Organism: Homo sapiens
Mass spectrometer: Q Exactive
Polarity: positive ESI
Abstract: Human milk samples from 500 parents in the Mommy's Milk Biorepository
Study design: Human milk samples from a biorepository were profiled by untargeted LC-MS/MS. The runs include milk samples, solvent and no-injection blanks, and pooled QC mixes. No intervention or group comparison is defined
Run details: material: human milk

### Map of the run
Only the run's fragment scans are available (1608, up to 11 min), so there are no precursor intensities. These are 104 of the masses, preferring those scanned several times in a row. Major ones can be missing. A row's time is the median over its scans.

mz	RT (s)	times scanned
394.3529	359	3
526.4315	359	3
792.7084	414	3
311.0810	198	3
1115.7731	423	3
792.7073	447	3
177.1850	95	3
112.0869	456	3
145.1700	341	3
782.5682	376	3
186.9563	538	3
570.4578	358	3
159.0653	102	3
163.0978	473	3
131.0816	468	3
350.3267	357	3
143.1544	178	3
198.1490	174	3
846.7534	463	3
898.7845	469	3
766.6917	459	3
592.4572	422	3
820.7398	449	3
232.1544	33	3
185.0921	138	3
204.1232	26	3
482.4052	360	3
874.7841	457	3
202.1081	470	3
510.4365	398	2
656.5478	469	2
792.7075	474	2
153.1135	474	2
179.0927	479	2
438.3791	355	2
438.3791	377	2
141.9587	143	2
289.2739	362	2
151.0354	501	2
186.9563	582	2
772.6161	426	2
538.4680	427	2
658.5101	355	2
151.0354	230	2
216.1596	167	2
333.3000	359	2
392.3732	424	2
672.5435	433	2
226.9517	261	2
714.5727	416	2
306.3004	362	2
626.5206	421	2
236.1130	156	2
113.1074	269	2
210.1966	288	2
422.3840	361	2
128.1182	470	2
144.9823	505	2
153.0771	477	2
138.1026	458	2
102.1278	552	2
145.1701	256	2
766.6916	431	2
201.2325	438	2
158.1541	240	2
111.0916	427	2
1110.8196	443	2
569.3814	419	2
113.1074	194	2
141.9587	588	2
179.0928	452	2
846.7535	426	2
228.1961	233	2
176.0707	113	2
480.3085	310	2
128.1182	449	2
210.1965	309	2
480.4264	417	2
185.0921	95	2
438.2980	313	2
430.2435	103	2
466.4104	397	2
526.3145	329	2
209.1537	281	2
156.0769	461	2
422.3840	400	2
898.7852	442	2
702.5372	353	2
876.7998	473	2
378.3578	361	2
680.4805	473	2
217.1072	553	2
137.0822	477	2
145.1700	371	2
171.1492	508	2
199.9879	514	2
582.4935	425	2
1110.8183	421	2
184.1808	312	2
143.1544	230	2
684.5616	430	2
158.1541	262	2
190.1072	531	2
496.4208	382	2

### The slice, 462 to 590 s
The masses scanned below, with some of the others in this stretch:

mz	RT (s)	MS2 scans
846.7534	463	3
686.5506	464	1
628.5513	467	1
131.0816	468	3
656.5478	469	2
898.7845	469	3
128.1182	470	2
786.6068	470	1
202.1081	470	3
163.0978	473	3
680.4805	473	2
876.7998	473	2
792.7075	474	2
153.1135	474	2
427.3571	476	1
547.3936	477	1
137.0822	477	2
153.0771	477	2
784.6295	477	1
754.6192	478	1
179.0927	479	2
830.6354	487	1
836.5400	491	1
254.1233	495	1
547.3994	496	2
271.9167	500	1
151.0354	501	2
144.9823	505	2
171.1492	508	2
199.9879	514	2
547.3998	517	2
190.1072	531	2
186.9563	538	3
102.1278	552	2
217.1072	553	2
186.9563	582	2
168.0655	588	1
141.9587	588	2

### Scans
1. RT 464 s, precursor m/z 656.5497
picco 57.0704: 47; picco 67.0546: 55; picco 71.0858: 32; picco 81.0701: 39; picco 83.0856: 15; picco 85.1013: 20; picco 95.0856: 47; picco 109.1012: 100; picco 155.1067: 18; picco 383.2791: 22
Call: By mass alone: 155.1067 C9H15O2+, 109.1012 C8H13+, 95.0856 C7H11+, 85.1013 C6H13+, 83.0856 C6H11+, 81.0701 C6H9+, 71.0858 C5H11+, 67.0546 C5H7+, 57.0704 C4H9+. Formula: undetermined. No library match.

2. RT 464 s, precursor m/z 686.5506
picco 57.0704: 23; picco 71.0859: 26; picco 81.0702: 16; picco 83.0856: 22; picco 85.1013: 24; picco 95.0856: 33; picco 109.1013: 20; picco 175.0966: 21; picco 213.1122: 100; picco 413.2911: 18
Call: By mass alone: 109.1013 C8H13+, 95.0856 C7H11+, 85.1013 C6H13+, 83.0856 C6H11+, 81.0702 C6H9+, 71.0859 C5H11+, 57.0704 C4H9+. Formula: undetermined. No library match.

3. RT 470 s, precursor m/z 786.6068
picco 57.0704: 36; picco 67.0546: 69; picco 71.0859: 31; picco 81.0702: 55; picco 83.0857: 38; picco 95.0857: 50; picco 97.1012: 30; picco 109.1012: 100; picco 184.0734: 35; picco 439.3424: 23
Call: By mass alone: 109.1012 C8H13+, 97.1012 C7H13+, 95.0857 C7H11+, 83.0857 C6H11+, 81.0702 C6H9+, 71.0859 C5H11+, 67.0546 C5H7+. Formula: undetermined. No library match.

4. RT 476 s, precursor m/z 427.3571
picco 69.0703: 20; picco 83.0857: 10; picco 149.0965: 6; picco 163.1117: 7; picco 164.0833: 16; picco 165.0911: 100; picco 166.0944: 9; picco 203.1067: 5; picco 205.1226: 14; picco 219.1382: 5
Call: Composition C29H47O2+; not identified further. Class: Prenol lipids.
Fragment ions:
- 219.1382 C14H19O2+
- 205.1226 C13H17O2+
- 203.1067 C13H15O2+
- 165.0911 C10H13O2+
- 164.0833 C10H12O2+•
- 163.1117 C11H15O+
- 149.0965 C10H13O+
- 83.0857 C6H11+
- 69.0703 C5H9+

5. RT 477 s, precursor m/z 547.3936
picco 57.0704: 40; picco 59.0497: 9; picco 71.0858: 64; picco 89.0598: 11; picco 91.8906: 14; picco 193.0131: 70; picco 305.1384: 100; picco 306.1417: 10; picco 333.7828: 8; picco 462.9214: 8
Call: By mass alone: 89.0598 C4H9O2+, 71.0858 C5H11+, 57.0704 C4H9+. Formula: undetermined. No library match.

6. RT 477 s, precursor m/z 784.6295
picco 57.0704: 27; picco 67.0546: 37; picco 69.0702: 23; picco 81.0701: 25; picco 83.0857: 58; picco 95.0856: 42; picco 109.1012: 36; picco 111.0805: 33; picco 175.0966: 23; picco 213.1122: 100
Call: By mass alone: 111.0805 C7H11O+, 109.1012 C8H13+, 95.0856 C7H11+, 83.0857 C6H11+, 81.0701 C6H9+, 69.0702 C5H9+, 67.0546 C5H7+, 57.0704 C4H9+. Formula: undetermined. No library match.

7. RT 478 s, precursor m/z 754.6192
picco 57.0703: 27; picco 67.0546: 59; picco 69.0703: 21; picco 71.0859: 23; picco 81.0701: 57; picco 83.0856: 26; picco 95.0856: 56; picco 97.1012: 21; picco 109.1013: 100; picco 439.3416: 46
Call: Ion formula probably C44H84NO8+.
Fragment ions:
- 439.3416 C26H47O5+
- 109.1013 C8H13+
- 97.1012 C7H13+
- 95.0856 C7H11+
- 83.0856 C6H11+
- 81.0701 C6H9+
- 71.0859 C5H11+
- 69.0703 C5H9+
- 67.0546 C5H7+
- 57.0703 C4H9+

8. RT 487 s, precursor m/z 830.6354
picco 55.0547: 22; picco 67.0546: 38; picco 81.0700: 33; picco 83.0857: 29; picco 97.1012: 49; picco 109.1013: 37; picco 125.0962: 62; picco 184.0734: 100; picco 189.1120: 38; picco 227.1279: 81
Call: By mass alone: 125.0962 C8H13O+, 109.1013 C8H13+, 97.1012 C7H13+, 83.0857 C6H11+, 81.0700 C6H9+, 67.0546 C5H7+, 55.0547 C4H7+. Formula: undetermined. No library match.

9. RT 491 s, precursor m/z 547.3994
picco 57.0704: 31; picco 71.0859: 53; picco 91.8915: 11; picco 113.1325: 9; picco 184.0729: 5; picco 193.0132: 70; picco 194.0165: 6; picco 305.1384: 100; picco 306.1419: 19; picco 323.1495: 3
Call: Likely formula C33H54O6 ([M+H]+, ion C33H55O6+). Class: Benzene and substituted derivatives.
Fragment ions:
- 305.1384 C17H21O5+
- 193.0132 C9H5O5+
- 113.1325 C8H17+
- 71.0859 C5H11+
- 57.0704 C4H9+

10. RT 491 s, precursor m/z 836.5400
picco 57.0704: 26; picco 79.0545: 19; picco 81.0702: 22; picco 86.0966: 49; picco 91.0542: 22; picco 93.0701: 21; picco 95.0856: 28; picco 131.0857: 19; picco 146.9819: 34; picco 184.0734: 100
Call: Ion formula probably C46H79NO10P+. Class: Glycerophospholipids.
Fragment ions:
- 184.0734 C5H15NO4P+
- 131.0857 C10H11+
- 95.0856 C7H11+
- 93.0701 C7H9+
- 91.0542 C7H7+
- 86.0966 C5H12N+
- 81.0702 C6H9+
- 79.0545 C6H7+
- 57.0704 C4H9+

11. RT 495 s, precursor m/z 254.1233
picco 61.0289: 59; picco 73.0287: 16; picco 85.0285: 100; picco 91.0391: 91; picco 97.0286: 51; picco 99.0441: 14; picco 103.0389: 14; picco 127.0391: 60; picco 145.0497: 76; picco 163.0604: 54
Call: Likely formula C9H16O7 ([M+NH4]+, ion C9H20NO7+).
Fragment ions:
- 163.0604 C6H11O5+ (C3H9NO2 lost)
- 145.0497 C6H9O4+
- 127.0391 C6H7O3+
- 103.0389 C4H7O3+
- 99.0441 C5H7O2+
- 97.0286 C5H5O2+
- 91.0391 C3H7O3+
- 85.0285 C4H5O2+
- 73.0287 C3H5O2+
- 61.0289 C2H5O2+
Possible structures for C9H16O7 [M+NH4]+ (probability):
- 2-(hydroxymethyl)-6-(oxiran-2-ylmethoxy)oxane-3,4,5-triol, OCC1OC(OCC2CO2)C(O)C(O)C1O, p=0.20
- OCC1OC(OC2CC2O)C(O)C(O)C1O, p=0.06
- CC(=O)COC1OC(CO)C(O)C(O)C1O, p=0.04
- none of these, p=0.70

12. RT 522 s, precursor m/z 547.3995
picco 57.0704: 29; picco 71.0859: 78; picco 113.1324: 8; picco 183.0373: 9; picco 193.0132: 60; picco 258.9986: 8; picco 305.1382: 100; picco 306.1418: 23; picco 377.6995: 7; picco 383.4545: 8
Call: Tentative formulas, best first: C33H55O6+, score 0.78. If right, neutral C33H54O6, [M+H]+. Assuming C33H55O6+: peaks explained: 305.1382 C17H21O5+, 193.0132 C9H5O5+, 113.1324 C8H17+, 71.0859 C5H11+, 57.0704 C4H9+. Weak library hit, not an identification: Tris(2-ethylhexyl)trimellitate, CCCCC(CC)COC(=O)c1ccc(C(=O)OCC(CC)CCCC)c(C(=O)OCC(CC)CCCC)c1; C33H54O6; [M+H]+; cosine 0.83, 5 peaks.

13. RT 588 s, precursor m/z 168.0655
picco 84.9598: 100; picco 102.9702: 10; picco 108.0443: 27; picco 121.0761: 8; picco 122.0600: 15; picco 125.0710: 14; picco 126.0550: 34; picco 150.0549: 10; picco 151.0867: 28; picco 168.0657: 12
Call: Ion formula probably C8H10NO3+. Some main peaks are unassigned, so the spectrum may be mixed.

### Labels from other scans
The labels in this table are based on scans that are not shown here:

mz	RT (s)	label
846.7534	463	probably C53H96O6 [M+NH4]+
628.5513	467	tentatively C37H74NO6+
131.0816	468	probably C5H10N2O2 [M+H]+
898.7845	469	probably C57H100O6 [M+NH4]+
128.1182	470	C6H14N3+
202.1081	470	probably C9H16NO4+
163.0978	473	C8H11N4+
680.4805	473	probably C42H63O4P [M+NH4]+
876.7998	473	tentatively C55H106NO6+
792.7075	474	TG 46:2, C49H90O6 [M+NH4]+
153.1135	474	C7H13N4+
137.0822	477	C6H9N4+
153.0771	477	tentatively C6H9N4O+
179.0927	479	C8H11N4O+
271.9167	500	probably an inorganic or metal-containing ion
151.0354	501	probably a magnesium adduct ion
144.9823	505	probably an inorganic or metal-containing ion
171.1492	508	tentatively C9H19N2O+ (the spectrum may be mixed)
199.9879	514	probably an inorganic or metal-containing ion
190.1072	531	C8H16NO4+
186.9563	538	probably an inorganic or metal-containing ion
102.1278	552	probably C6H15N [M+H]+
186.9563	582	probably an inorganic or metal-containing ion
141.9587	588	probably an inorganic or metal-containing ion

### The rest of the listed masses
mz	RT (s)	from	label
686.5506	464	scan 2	unknown
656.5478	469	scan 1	unknown
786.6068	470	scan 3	unknown
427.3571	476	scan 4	C29H47O2+
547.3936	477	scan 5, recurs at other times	unknown (perhaps background, or a peak's tail)
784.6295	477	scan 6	unknown
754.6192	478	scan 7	tentatively C44H84NO8+
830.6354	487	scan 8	unknown
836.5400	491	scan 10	tentatively C46H79NO10P+
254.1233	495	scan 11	probably C9H16O7 [M+NH4]+
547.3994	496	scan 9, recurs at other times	probably C33H54O6 [M+H]+ (perhaps background, or a peak's tail)
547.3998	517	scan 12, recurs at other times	unknown (perhaps background, or a peak's tail)
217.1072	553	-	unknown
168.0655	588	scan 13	tentatively C8H10NO3+ (the spectrum may be mixed)